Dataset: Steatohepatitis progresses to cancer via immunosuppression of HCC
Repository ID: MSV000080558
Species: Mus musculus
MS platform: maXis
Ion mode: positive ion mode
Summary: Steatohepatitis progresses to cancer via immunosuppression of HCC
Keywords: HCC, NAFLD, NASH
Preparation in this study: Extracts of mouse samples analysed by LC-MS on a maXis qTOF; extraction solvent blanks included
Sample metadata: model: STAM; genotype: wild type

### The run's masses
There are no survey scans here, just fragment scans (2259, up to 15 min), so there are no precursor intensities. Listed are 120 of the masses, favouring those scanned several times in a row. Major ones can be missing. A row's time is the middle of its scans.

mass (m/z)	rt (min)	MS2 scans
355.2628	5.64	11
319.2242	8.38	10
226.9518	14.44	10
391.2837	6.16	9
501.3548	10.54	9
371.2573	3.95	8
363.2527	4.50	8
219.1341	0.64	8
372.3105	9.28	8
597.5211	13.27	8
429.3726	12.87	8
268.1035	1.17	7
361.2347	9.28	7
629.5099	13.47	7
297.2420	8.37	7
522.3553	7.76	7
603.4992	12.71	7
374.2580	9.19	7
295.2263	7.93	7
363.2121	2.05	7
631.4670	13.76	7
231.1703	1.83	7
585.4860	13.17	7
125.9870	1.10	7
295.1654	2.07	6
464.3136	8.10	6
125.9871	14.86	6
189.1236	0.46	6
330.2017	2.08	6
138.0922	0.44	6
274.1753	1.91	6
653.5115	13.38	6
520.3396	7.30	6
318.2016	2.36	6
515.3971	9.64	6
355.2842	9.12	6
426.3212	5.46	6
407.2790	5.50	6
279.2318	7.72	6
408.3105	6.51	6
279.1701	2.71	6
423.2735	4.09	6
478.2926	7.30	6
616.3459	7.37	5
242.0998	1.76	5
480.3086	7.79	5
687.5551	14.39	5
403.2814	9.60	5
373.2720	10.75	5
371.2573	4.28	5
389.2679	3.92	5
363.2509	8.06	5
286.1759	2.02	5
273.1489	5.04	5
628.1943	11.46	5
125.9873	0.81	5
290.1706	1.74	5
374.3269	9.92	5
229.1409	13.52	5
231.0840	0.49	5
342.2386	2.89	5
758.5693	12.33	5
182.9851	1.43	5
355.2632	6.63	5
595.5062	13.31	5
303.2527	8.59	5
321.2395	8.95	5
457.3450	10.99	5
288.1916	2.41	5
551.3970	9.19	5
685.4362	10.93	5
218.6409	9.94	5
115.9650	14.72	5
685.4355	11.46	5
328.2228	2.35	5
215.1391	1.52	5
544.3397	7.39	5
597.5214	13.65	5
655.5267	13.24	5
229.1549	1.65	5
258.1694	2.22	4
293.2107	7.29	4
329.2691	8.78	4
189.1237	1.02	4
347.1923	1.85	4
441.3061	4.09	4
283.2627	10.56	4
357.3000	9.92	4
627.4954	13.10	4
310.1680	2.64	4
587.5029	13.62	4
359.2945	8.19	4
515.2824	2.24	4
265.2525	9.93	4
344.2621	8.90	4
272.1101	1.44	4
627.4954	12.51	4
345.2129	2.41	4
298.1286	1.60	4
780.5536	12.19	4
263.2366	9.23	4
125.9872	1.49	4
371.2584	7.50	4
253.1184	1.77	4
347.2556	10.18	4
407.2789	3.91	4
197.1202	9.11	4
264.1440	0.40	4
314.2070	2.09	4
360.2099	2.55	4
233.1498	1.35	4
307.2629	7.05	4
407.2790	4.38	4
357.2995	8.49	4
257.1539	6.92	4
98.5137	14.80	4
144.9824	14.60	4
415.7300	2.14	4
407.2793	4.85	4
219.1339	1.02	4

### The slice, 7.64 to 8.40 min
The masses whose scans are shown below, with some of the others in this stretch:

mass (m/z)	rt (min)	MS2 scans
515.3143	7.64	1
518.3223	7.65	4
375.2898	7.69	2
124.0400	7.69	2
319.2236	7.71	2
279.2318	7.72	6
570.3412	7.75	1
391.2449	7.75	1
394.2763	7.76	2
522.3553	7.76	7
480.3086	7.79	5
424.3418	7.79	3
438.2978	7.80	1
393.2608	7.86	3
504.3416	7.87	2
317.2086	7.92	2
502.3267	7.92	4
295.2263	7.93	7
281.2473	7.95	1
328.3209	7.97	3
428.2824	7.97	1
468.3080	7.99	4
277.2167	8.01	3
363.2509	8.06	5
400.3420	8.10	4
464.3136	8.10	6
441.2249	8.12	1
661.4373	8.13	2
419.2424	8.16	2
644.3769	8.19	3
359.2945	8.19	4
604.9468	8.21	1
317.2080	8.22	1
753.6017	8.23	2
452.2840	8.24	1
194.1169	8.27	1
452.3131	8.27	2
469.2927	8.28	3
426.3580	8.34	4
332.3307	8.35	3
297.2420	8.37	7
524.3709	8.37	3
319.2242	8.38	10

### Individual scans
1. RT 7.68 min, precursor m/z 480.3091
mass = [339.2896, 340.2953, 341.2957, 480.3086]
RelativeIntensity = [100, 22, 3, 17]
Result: LPE 18:1, C23H46NO7P, [M+H]+; lysophosphatidylethanolamine by its class-specific fragments.
Annotated peaks: 339.2896: C21H39O3+ | 480.3086: C23H47NO7P+ precursor

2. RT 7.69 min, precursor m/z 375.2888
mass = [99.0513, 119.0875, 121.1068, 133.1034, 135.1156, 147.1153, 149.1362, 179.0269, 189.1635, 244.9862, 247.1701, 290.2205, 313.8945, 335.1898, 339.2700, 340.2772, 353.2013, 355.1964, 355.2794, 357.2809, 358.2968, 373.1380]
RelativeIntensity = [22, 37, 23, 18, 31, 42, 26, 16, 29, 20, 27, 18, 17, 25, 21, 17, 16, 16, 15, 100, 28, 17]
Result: Ion formula C24H39O3+; adduct and structure open. Much of the strong signal is not assigned to this ion.

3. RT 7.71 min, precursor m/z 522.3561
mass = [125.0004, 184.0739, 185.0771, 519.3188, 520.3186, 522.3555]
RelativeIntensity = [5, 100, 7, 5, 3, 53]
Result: Ion formula C26H53NO7P+; adduct and structure open. Likely class: Glycerophospholipids.
Annotated peaks: 125.0004: C2H6O4P+ | 184.0739: C5H15NO4P+ | 522.3555: C26H53NO7P+ precursor

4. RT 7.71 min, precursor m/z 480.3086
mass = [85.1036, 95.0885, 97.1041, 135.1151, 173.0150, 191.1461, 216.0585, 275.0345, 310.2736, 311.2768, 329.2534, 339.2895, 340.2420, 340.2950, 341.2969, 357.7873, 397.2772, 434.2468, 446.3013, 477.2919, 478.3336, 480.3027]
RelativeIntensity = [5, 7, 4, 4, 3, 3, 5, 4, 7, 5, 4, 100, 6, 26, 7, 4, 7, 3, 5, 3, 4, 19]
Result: [M+H]+ of LPE 18:1, C23H46NO7P (rule-based lipid annotation).
Annotated peaks: 339.2895: C21H39O3+

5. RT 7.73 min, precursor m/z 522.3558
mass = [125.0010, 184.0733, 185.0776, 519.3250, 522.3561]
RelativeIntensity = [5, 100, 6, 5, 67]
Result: Ion formula C26H53NO7P+; adduct and structure open. Likely class: Glycerophospholipids.
Annotated peaks: 125.0010: C2H6O4P+ | 184.0733: C5H15NO4P+ | 522.3561: C26H53NO7P+ precursor

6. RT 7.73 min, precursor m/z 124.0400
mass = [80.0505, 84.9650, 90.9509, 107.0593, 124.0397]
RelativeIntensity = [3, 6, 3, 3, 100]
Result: Likely formula C6H5NO2 ([M+H]+, ion C6H6NO2+).

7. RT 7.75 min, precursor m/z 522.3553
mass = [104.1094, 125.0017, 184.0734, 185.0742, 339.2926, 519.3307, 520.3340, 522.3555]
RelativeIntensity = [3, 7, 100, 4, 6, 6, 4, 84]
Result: Ion formula C26H53NO7P+; adduct and structure open. Likely class: Glycerophospholipids.
Annotated peaks: 184.0734: C5H15NO4P+ | 522.3555: C26H53NO7P+ precursor

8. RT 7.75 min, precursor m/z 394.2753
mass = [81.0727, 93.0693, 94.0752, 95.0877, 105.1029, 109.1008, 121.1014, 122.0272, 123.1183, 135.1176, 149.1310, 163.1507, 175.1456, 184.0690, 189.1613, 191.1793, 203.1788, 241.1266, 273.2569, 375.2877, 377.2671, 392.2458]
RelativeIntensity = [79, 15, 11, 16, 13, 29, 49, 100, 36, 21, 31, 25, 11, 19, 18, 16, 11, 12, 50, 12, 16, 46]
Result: Best ion formula, uncertain: C23H40NO2S+. This scan alone may not settle the call.

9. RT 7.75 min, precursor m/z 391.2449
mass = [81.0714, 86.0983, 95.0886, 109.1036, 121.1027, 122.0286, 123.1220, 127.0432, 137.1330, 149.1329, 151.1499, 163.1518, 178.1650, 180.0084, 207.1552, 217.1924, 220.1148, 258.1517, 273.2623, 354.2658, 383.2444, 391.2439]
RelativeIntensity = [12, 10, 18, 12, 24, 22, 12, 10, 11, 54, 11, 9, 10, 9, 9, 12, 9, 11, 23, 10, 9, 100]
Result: Low-mass fragments fit 149.1329 C11H17+, 137.1330 C10H17+.

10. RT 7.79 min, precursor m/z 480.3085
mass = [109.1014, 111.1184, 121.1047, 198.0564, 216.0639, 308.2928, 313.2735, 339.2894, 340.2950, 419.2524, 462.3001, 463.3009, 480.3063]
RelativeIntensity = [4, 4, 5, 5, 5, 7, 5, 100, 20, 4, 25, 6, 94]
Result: [M+H]+ of LPE 18:1, C23H46NO7P (rule-based lipid annotation).
Annotated peaks: 216.0639: C5H15NO6P+ | 339.2894: C21H39O3+ | 462.3001: C23H45NO6P+ (loss of H2O) | 480.3063: C23H47NO7P+ precursor

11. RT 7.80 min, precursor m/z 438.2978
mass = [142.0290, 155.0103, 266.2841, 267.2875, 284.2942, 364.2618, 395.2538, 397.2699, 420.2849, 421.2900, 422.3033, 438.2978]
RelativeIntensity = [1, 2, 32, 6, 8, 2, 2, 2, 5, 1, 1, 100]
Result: Likely formula C21H44NO6P ([M+H]+, ion C21H45NO6P+). This scan alone may not settle the call.
Annotated peaks: 155.0103: C3H8O5P+ | 266.2841: C18H36N+ | 364.2618: C18H39NO4P+ (loss of C3H6O2) | 438.2978: C21H45NO6P+ precursor

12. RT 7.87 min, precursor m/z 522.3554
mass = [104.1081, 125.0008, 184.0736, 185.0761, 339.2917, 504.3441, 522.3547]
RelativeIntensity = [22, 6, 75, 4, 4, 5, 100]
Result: LPC 18:1, C26H52NO7P, [M+H]+; lysophosphatidylcholine by its class-specific fragments.
Annotated peaks: 104.1081: C5H14NO+ | 125.0008: C2H6O4P+ | 184.0736: C5H15NO4P+ | 339.2917: C21H39O3+ | 522.3547: C26H53NO7P+ precursor

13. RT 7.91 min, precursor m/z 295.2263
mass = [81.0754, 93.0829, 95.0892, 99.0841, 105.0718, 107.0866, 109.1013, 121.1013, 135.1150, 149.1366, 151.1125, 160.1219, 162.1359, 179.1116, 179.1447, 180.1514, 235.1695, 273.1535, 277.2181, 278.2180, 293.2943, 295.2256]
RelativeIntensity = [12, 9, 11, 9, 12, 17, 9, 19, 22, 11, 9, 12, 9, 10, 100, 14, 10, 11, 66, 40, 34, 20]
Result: Ion formula C18H31O3+; adduct and structure open.
Annotated peaks: 107.0866: C8H11+ | 109.1013: C8H13+ | 121.1013: C9H13+ | 151.1125: C10H15O+ | 179.1447: C12H19O+ | 235.1695: C15H23O2+ (loss of C3H8O) | 277.2181: C18H29O2+ (loss of H2O) | 295.2256: C18H31O3+ precursor

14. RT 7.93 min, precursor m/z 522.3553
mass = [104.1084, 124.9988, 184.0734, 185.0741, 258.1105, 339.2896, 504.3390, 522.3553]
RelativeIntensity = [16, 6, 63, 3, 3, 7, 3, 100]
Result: Level 3: LPC 18:1 | C26H52NO7P | [M+H]+.
Annotated peaks: 184.0734: C5H15NO4P+ | 258.1105: C8H21NO6P+ | 339.2896: C21H39O3+ | 522.3553: C26H53NO7P+ precursor

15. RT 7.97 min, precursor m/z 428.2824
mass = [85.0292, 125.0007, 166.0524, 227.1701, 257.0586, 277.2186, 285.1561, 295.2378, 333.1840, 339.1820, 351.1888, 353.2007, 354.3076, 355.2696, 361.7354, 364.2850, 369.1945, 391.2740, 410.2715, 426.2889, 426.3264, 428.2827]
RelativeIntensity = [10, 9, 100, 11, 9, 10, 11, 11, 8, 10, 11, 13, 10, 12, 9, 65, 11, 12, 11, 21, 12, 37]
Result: Ion formula C23H42NO4S+; adduct and structure open. This scan alone may not settle the call.

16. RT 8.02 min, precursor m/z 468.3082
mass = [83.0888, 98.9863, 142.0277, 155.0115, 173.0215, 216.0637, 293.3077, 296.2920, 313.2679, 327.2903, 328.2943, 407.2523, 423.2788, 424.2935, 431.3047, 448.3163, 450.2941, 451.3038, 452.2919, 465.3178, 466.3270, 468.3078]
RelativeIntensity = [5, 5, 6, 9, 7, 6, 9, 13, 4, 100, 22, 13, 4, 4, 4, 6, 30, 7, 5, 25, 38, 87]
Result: Lipid: LPE 17:0 (C22H46NO7P, [M+H]+).
Annotated peaks: 142.0277: C2H9NO4P+ | 155.0115: C3H8O5P+ | 173.0215: C3H10O6P+ | 216.0637: C5H15NO6P+ | 327.2903: C20H39O3+ | 468.3078: C22H47NO7P+ precursor

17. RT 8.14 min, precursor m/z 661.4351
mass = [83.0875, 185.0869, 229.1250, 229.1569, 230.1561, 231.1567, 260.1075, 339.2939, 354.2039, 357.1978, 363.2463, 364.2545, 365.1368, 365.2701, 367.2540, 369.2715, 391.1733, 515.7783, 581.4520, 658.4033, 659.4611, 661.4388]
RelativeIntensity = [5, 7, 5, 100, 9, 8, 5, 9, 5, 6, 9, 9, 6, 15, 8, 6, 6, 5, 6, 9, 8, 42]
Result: Best ion formula, uncertain: C36H61N4O5S+. This scan alone may not settle the call.

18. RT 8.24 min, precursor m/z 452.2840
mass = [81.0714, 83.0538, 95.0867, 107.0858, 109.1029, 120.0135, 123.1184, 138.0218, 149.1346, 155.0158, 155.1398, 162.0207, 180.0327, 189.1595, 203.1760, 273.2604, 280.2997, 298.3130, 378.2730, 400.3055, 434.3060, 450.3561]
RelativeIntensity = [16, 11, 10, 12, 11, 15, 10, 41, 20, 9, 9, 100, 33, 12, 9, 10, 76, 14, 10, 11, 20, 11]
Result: Best ion formula, uncertain: C25H42NO4S+. This scan alone may not settle the call.

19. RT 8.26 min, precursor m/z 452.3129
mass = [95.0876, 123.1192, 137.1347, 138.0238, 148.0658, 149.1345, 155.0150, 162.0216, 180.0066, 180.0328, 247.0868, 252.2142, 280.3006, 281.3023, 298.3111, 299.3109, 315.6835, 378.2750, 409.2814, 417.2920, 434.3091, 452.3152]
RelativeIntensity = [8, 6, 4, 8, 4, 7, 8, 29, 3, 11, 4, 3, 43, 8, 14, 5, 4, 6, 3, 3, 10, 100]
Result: Best ion formula, uncertain: C22H47NO6P+. This scan alone may not settle the call.

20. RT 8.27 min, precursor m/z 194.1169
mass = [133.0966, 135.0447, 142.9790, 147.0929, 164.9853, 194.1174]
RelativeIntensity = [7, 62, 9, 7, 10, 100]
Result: Best ion formula, uncertain: C11H16NO2+.
Annotated peaks: 135.0447: C8H7O2+ (loss of C3H9N) | 194.1174: C11H16NO2+ precursor

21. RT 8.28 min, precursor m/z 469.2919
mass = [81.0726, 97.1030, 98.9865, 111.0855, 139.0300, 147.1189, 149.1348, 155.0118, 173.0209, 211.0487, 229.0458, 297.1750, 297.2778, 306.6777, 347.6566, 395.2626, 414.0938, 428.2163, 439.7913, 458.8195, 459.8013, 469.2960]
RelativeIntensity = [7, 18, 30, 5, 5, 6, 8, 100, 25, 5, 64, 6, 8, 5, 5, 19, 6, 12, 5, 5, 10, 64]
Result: Best ion formula, uncertain: C22H46O8P+. This scan alone may not settle the call.

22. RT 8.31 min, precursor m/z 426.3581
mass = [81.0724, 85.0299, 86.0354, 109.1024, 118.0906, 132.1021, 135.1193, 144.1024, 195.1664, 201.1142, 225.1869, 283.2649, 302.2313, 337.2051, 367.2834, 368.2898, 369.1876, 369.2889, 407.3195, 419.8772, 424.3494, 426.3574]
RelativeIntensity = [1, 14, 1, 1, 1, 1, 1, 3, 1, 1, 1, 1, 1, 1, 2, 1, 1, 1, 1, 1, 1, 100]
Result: [M+H]+ of CAR 18:1, C25H47NO4 (rule-based lipid annotation).
Annotated peaks: 109.1024: C8H13+ | 132.1021: C6H14NO2+ | 144.1024: C7H14NO2+ | 283.2649: C18H35O2+ | 426.3574: C25H48NO4+ precursor

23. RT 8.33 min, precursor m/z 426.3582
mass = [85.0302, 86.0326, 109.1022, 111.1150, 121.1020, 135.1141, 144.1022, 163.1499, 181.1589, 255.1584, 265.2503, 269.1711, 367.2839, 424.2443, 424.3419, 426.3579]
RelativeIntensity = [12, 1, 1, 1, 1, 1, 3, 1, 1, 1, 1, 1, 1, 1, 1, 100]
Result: Lipid: CAR 18:1 (C25H47NO4, [M+H]+).
Annotated peaks: 109.1022: C8H13+ | 121.1020: C9H13+ | 144.1022: C7H14NO2+ | 181.1589: C12H21O+ | 426.3579: C25H48NO4+ precursor

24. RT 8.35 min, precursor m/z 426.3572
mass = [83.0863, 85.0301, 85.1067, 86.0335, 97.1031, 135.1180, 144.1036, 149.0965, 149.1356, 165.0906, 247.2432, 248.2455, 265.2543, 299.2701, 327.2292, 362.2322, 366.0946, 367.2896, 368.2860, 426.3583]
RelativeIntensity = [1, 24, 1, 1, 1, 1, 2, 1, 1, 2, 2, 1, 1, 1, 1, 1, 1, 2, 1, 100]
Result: Ion formula C25H48NO4+; adduct and structure open. This scan alone may not settle the call.

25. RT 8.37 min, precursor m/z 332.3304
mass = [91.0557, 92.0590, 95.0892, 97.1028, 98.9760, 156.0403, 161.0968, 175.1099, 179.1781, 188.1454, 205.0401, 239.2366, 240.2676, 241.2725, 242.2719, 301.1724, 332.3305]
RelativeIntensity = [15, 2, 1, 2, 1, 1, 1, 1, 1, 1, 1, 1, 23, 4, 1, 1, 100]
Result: Ion formula C23H42N+; adduct and structure open. This scan alone may not settle the call.

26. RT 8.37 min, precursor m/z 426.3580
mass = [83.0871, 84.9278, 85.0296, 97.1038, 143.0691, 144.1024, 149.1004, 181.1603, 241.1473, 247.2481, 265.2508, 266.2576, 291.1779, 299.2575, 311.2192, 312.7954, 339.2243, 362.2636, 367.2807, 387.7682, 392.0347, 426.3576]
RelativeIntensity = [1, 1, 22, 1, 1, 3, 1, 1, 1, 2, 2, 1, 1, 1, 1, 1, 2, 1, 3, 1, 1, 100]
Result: Ion formula C25H48NO4+; adduct and structure open. Likely class: Fatty Acyls.
Annotated peaks: 85.0296: C4H5O2+ | 144.1024: C7H14NO2+ | 181.1603: C12H21O+ | 426.3576: C25H48NO4+ precursor

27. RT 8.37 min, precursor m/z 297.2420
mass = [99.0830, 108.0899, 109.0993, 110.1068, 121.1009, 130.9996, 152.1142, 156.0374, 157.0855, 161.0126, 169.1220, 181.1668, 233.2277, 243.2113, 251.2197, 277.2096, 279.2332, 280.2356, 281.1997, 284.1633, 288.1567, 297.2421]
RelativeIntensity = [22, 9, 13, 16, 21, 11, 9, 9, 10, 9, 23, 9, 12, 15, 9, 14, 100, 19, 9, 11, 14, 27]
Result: Ion formula C18H33O3+; adduct and structure open. Likely class: Fatty Acyls.
Annotated peaks: 121.1009: C9H13+ | 169.1220: C10H17O2+ | 233.2277: C17H29+ (loss of CH2O2 + H2O) | 243.2113: C18H27+ (loss of 3 H2O) | 279.2332: C18H31O2+ (loss of H2O) | 297.2421: C18H33O3+ precursor

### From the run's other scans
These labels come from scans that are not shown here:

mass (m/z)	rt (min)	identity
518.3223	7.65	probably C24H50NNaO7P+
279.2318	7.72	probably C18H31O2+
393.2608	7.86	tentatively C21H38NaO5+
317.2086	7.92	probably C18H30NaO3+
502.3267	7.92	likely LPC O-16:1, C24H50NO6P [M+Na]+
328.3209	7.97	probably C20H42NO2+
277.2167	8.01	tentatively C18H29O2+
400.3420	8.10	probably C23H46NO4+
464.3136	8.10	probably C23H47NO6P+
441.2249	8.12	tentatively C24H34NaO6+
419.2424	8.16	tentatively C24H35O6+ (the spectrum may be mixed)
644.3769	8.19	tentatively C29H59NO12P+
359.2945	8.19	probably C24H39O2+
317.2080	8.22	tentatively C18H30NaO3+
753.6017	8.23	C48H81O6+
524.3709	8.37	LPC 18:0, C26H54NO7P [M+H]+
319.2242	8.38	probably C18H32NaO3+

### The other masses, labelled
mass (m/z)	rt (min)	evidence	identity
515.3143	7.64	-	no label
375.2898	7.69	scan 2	probably C24H39O3+ (the spectrum may be mixed)
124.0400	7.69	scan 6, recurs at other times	probably C6H5NO2 [M+H]+ (perhaps background, or a peak's tail)
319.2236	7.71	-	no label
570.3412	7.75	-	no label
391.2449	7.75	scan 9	no label
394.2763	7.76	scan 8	tentatively C23H40NO2S+
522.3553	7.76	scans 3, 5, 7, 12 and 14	LPC 18:1, C26H52NO7P [M+H]+
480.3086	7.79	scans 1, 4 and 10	LPE 18:1, C23H46NO7P [M+H]+
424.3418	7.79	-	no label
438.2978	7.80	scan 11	probably C21H44NO6P [M+H]+
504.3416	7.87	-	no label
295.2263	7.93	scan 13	C18H31O3+
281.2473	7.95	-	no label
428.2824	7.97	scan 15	probably C23H42NO4S+
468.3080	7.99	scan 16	LPE 17:0, C22H46NO7P [M+H]+
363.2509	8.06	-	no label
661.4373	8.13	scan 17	tentatively C36H61N4O5S+
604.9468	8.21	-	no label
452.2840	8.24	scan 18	tentatively C25H42NO4S+
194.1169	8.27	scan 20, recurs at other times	tentatively C11H16NO2+ (perhaps background, or a peak's tail)
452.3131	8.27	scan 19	tentatively C22H47NO6P+
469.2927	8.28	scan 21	tentatively C22H46O8P+
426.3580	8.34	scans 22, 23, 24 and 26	CAR 18:1, C25H47NO4 [M+H]+
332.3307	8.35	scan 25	probably C23H42N+
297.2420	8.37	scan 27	C18H33O3+